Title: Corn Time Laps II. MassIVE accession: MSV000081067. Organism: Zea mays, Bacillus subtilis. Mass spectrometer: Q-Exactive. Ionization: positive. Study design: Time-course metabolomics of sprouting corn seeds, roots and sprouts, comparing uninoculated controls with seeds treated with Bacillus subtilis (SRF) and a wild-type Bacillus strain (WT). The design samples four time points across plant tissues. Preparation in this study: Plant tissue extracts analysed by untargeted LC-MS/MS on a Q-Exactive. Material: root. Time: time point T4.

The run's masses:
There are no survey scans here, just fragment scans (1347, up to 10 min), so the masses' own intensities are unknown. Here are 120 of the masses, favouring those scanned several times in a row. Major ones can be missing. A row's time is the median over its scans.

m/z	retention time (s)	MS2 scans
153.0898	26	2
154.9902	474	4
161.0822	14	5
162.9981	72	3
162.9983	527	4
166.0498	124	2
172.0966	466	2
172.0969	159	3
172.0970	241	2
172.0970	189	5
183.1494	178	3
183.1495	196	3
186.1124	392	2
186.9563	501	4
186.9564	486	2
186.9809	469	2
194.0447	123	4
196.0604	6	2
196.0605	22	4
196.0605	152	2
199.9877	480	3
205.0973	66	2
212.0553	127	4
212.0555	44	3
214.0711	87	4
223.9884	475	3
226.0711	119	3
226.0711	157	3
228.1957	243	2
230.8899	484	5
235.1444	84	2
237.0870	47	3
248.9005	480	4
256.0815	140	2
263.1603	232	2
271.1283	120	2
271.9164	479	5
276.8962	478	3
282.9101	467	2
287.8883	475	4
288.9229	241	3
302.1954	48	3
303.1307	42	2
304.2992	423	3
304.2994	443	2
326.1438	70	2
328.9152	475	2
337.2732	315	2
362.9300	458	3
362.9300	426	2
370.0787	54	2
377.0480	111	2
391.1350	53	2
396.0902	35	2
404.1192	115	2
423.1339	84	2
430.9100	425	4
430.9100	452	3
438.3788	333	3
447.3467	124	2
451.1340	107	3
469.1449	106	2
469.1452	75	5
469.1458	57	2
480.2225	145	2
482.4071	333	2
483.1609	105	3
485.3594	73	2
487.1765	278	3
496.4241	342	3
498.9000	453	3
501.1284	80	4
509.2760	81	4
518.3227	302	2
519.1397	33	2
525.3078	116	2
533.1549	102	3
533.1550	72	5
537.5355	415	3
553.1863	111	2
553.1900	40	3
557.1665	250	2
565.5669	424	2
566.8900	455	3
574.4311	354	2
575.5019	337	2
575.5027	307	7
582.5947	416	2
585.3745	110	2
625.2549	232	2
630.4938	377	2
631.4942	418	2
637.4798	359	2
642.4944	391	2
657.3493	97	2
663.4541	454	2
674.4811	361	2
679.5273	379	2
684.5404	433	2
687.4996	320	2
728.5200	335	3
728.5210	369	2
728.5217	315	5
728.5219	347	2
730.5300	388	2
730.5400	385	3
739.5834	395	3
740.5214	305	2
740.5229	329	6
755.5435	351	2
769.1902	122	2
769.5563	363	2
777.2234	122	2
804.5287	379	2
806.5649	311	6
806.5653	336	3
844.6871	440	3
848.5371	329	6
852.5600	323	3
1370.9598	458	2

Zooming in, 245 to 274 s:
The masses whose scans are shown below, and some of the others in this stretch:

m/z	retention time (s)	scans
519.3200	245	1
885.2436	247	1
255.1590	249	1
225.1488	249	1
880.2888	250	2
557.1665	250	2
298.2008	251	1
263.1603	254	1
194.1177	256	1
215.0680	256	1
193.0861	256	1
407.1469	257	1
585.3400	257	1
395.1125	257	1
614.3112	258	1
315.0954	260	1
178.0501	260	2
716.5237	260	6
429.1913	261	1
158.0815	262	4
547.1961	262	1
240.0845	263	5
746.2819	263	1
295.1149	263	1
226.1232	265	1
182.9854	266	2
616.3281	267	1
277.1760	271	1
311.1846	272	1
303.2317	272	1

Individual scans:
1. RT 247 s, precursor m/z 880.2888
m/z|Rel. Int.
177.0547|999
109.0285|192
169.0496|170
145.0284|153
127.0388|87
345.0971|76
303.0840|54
[M+NH4]+ of C40H46O21; a weak lead is COc1cc(C=CC(=O)OCC2OC(COC(C)=O)(OC3OC(COC(C)=O)C(O)C(OC(C)=O)C3OC(C)=O)C(OC(=O)C=Cc3ccc(O)c(OC)c3)C2O)ccc1O or something close to it. (p = 0.53).
Peak formulas, by exact mass:
- 109.0285 = C6H5O2+
- 127.0388 = C6H7O3+
- 145.0284 = C9H5O2+
- 169.0496 = C8H9O4+
- 177.0547 = C10H9O3+
- 345.0971 = C18H17O7+

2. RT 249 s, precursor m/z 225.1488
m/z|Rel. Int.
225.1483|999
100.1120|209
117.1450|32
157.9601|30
Best ion formula, uncertain: C13H21O3+. This scan alone may not settle the call.

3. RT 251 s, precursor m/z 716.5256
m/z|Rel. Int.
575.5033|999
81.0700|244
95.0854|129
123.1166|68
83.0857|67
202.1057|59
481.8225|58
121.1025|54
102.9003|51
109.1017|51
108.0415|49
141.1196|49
PE 34:2, C39H74NO8P, [M+H]+; phosphatidylethanolamine by its class-specific fragments. Only the total of carbons and double bonds is known.
Peak formulas, by exact mass:
- 81.0700 = C6H9+
- 83.0857 = C6H11+
- 95.0854 = C7H11+
- 109.1017 = C8H13+
- 123.1166 = C9H15+
- 575.5033 = C37H67O4+

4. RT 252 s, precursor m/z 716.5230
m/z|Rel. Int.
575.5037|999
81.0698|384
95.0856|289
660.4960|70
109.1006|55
Lipid: PE 34:2 (C39H74NO8P, [M+H]+). Sum composition; the individual chains are not resolved.
Peak formulas, by exact mass:
- 81.0698 = C6H9+
- 95.0856 = C7H11+
- 109.1006 = C8H13+
- 575.5037 = C37H67O4+
- 660.4960 = C36H71NO7P+

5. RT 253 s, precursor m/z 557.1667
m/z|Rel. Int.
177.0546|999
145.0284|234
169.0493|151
Composition C28H29O12+; not identified further. (p = 0.91). Class: Cinnamic acids and derivatives.
Peak formulas, by exact mass:
- 145.0284 = C9H5O2+
- 169.0493 = C8H9O4+
- 177.0546 = C10H9O3+

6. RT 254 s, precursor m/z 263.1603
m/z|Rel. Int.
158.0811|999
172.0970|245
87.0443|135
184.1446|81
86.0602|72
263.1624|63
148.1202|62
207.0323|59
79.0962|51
Best ion formula, uncertain: C11H23N2O5+. (p = 0.80).
Peak formulas, by exact mass:
- 86.0602 = C4H8NO+
- 87.0443 = C4H7O2+
- 158.0811 = C7H12NO3+
- 172.0970 = C8H14NO3+
- 263.1624 = precursor
Structure candidates, most likely first:
- NCCOCCOCCNC(=O)CCCC(=O)O as [M+H]+ 0.06
- 2-(butanoylamino)-5-ethoxy-5-oxopentanoic acid, CCCC(=O)NC(CCC(=O)OCC)C(=O)O as [M+NH4]+ 0.06
- other 0.88

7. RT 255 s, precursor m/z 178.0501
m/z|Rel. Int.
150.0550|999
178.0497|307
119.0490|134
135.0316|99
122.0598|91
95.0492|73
Composition C9H8NO3+; not identified further. (p = 1.00).
Peak formulas, by exact mass:
- 95.0492 = C6H7O+
- 119.0490 = C8H7O+
- 122.0598 = C7H8NO+
- 150.0550 = C8H8NO2+
- 178.0497 = precursor

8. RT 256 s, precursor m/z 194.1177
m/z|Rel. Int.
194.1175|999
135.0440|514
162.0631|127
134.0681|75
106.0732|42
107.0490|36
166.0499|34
Composition C11H16NO2+; not identified further. (p = 1.00).
Peak formulas, by exact mass:
- 107.0490 = C7H7O+
- 135.0440 = C8H7O2+
- 194.1175 = precursor

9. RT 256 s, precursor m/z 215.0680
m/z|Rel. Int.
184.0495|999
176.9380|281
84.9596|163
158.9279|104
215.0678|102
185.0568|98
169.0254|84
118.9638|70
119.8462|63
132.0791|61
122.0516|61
Composition C11H12NaO3+; not identified further. This ion alone may not settle the call. (p = 0.98).
Peak formulas, by exact mass:
- 169.0254 = C9H6NaO2+
- 184.0495 = C10H9NaO2+•
- 185.0568 = C10H10NaO2+
- 215.0678 = precursor

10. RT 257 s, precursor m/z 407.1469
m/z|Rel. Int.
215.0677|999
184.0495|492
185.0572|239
Best ion formula, uncertain: C22H24NaO6+. This ion alone may not settle the call. (p = 0.56).
Peak formulas, by exact mass:
- 184.0495 = C10H9NaO2+•
- 185.0572 = C10H10NaO2+
- 215.0677 = C11H12NaO3+

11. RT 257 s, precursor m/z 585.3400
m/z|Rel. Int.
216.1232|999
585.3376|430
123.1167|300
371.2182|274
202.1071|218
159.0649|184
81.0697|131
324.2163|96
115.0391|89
Best ion formula, uncertain: C29H49N2O10+. (p = 0.58).
Peak formulas, by exact mass:
- 81.0697 = C6H9+
- 115.0391 = C5H7O3+
- 123.1167 = C9H15+
- 159.0649 = C7H11O4+
- 202.1071 = C9H16NO4+
- 216.1232 = C10H18NO4+
- 324.2163 = C18H30NO4+
- 371.2182 = C18H31N2O6+
- 585.3376 = precursor

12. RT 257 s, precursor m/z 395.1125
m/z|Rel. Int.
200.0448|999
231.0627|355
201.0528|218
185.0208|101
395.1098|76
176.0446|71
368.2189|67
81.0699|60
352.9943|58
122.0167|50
Best ion formula, uncertain: C20H20NaO7+. (p = 0.73).
Peak formulas, by exact mass:
- 81.0699 = C6H9+
- 185.0208 = C9H6NaO3+
- 200.0448 = C10H9NaO3+•
- 201.0528 = C10H10NaO3+
- 231.0627 = C11H12NaO4+
- 395.1098 = precursor

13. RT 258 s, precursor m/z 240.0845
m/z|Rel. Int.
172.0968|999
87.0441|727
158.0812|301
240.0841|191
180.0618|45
C9H15NNaO5+; most likely C9H15NO5 as [M+Na]+. No structure assigned. (p = 0.92). Class: Carboxylic acids and derivatives. This ion alone may not settle the call.
Peak formulas, by exact mass:
- 87.0441 = C4H7O2+
- 158.0812 = C7H12NO3+
- 172.0968 = C8H14NO3+
- 240.0841 = precursor

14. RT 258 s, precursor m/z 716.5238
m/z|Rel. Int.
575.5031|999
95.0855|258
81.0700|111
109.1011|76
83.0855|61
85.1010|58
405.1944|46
Lipid: PE 34:2 (C39H74NO8P, [M+H]+). Only the total of carbons and double bonds is known.
Peak formulas, by exact mass:
- 81.0700 = C6H9+
- 83.0855 = C6H11+
- 85.1010 = C6H13+
- 95.0855 = C7H11+
- 109.1011 = C8H13+
- 575.5031 = C37H67O4+

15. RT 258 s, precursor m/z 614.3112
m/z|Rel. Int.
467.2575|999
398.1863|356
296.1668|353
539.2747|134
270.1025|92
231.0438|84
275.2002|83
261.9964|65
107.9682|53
C29H48N3O9S+; most likely C29H47N3O9S as [M+H]+. No structure assigned. (p = 0.75). Class: Carboxylic acids and derivatives. This ion alone may not settle the call.
Peak formulas, by exact mass:
- 270.1025 = C18H12N3+
- 275.2002 = C18H27O2+
- 296.1668 = C16H26NO2S+
- 467.2575 = C24H39N2O5S+

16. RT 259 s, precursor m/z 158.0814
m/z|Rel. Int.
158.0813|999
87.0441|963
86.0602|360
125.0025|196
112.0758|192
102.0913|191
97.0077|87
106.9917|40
Best ion formula, uncertain: C7H12NO3+. (p = 0.76).
Peak formulas, by exact mass:
- 86.0602 = C4H8NO+
- 87.0441 = C4H7O2+
- 102.0913 = C5H12NO+
- 112.0758 = C6H10NO+
- 158.0813 = precursor

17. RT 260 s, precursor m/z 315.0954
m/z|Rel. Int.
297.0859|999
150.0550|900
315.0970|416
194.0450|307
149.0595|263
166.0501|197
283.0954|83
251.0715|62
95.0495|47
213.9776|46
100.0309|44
Neutral losses: H2O to 297.0859. Ranked ion formulas (unconfirmed): C14H16N2NaO5+ 0.54. Top candidate: [M+Na]+ of C14H16N2O5. If C14H16N2NaO5+: peaks explained: 297.0859 C14H14N2NaO4+, 194.0450 C9H8NO4+, 166.0501 C8H8NO3+, 150.0550 C8H8NO2+, 149.0595 C9H9O2+, 95.0495 C6H7O+.

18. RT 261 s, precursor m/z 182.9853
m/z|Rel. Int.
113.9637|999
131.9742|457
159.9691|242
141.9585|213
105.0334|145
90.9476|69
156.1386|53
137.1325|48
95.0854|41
Reads as inorganic or metal-containing ion. (p = 0.80)

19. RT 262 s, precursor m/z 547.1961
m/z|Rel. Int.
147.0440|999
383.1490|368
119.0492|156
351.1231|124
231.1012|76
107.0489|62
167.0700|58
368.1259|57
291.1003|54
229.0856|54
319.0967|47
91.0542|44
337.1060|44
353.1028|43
C31H31O9+; most likely C31H30O9 as [M+H]+. No structure assigned. (p = 0.74).
Peak formulas, by exact mass:
- 91.0542 = C7H7+
- 107.0489 = C7H7O+
- 119.0492 = C8H7O+
- 147.0440 = C9H7O2+
- 167.0700 = C9H11O3+
- 229.0856 = C14H13O3+
- 231.1012 = C14H15O3+
- 291.1003 = C19H15O3+
- 319.0967 = C20H15O4+
- 337.1060 = C20H17O5+
- 351.1231 = C21H19O5+
- 353.1028 = C20H17O6+
- 383.1490 = C22H23O6+

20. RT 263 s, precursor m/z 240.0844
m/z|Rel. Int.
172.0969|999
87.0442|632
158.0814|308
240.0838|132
C9H15NNaO5+; most likely C9H15NO5 as [M+Na]+. No structure assigned. (p = 0.92). Class: Carboxylic acids and derivatives. This ion alone may not settle the call.
Peak formulas, by exact mass:
- 87.0442 = C4H7O2+
- 158.0814 = C7H12NO3+
- 172.0969 = C8H14NO3+
- 240.0838 = precursor

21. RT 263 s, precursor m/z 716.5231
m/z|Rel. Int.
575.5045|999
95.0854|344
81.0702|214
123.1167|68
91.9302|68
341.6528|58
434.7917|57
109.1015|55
Fragments are those of a phosphatidylethanolamine. Mass fits PE 34:2, C39H74NO8P, as [M+H]+.
Peak formulas, by exact mass:
- 81.0702 = C6H9+
- 95.0854 = C7H11+
- 109.1015 = C8H13+
- 123.1167 = C9H15+
- 575.5045 = C37H67O4+

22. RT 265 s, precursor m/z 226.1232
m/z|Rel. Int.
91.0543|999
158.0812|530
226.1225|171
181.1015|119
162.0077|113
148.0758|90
Best ion formula, uncertain: C15H16NO+. (p = 0.64).
Peak formulas, by exact mass:
- 91.0543 = C7H7+
- 148.0758 = C9H10NO+
- 181.1015 = C14H13+
- 226.1225 = precursor

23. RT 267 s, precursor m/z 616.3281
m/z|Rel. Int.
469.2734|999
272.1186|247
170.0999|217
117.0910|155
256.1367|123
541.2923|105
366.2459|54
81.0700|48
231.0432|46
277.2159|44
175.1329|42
Best ion formula, uncertain: C29H50N3O9S+. This scan alone may not settle the call. (p = 0.61).
Peak formulas, by exact mass:
- 81.0700 = C6H9+
- 117.0910 = C6H13O2+
- 170.0999 = C9H16NS+
- 175.1329 = C9H19O3+
- 256.1367 = C13H22NO2S+
- 272.1186 = C18H14N3+
- 277.2159 = C18H29O2+
- 366.2459 = C21H36NO2S+
- 469.2734 = C24H41N2O5S+
- 541.2923 = C27H45N2O7S+

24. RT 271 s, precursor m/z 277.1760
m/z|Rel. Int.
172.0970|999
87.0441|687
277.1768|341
Best ion formula, uncertain: C12H25N2O5+. (p = 0.90).
Peak formulas, by exact mass:
- 87.0441 = C4H7O2+
- 172.0970 = C8H14NO3+
- 277.1768 = precursor

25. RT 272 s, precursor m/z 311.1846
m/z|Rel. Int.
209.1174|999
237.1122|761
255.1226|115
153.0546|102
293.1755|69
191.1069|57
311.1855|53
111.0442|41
C17H27O5+; most likely C17H26O5 as [M+H]+. No structure assigned. (p = 0.83).
Peak formulas, by exact mass:
- 111.0442 = C6H7O2+
- 153.0546 = C8H9O3+
- 191.1069 = C12H15O2+
- 209.1174 = C12H17O3+
- 237.1122 = C13H17O4+
- 255.1226 = C13H19O5+
- 293.1755 = C17H25O4+
- 311.1855 = precursor

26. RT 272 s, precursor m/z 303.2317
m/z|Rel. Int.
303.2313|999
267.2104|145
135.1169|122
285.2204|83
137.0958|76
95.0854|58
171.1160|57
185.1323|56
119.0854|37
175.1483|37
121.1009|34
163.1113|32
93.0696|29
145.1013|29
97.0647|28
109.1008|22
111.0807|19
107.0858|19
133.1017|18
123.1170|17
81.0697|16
Composition C20H31O2+; not identified further. (p = 0.99).
Peak formulas, by exact mass:
- 81.0697 = C6H9+
- 93.0696 = C7H9+
- 95.0854 = C7H11+
- 97.0647 = C6H9O+
- 107.0858 = C8H11+
- 109.1008 = C8H13+
- 111.0807 = C7H11O+
- 119.0854 = C9H11+
- 121.1009 = C9H13+
- 123.1170 = C9H15+
- 133.1017 = C10H13+
- 135.1169 = C10H15+
- 137.0958 = C9H13O+
- 145.1013 = C11H13+
- 163.1113 = C11H15O+
- 171.1160 = C13H15+
- 175.1483 = C13H19+
- 185.1323 = C14H17+
- 267.2104 = C20H27+
- 285.2204 = C20H29O+
- 303.2313 = precursor

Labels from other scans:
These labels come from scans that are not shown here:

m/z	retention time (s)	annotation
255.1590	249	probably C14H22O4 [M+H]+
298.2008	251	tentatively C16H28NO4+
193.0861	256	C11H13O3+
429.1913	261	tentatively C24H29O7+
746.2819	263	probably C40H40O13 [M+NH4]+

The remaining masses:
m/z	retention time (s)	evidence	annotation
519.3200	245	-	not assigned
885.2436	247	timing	probably [M+Na]+ of the molecule that gives 880.2888 (C40H46O21)
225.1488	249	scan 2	tentatively C13H21O3+
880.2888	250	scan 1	tentatively COc1cc(C=CC(=O)OCC2OC(COC(C)=O)(OC3OC(COC(C)=O)C(O)C(OC(C)=O)C3OC(C)=O)C(OC(=O)C=Cc3ccc(O)c(OC)c3)C2O)ccc1O or an isomer, C40H46O21 [M+NH4]+
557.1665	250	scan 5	C28H29O12+
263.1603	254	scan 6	tentatively C11H23N2O5+
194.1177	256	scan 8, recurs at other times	C11H16NO2+ (perhaps background, or a peak's tail)
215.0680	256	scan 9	probably C11H12NaO3+
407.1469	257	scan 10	tentatively C22H24NaO6+
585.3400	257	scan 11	tentatively C29H49N2O10+
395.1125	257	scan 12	tentatively C20H20NaO7+
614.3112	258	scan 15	probably C29H47N3O9S [M+H]+
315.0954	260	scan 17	not assigned
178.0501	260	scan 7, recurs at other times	C9H8NO3+ (perhaps background, or a peak's tail)
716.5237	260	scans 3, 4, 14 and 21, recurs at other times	PE 34:2, C39H74NO8P [M+H]+ (perhaps background, or a peak's tail)
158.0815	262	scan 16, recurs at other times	tentatively C7H12NO3+ (perhaps background, or a peak's tail)
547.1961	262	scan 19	probably C31H30O9 [M+H]+
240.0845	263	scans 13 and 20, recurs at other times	probably C9H15NO5 [M+Na]+ (perhaps background, or a peak's tail)
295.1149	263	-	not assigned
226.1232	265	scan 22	tentatively C15H16NO+
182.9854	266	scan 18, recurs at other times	probably an inorganic or metal-containing ion (perhaps background, or a peak's tail)
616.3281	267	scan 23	tentatively C29H50N3O9S+
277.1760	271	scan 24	tentatively C12H25N2O5+
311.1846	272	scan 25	probably C17H26O5 [M+H]+
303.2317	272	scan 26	C20H31O2+

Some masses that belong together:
- At 250 s, 2 masses probably come from one molecule, tentatively COc1cc(C=CC(=O)OCC2OC(COC(C)=O)(OC3OC(COC(C)=O)C(O)C(OC(C)=O)C3OC(C)=O)C(OC(=O)C=Cc3ccc(O)c(OC)c3)C2O)ccc1O or an isomer (C40H46O21): 880.2888 [M+NH4]+ and 885.2436 [M+Na]+.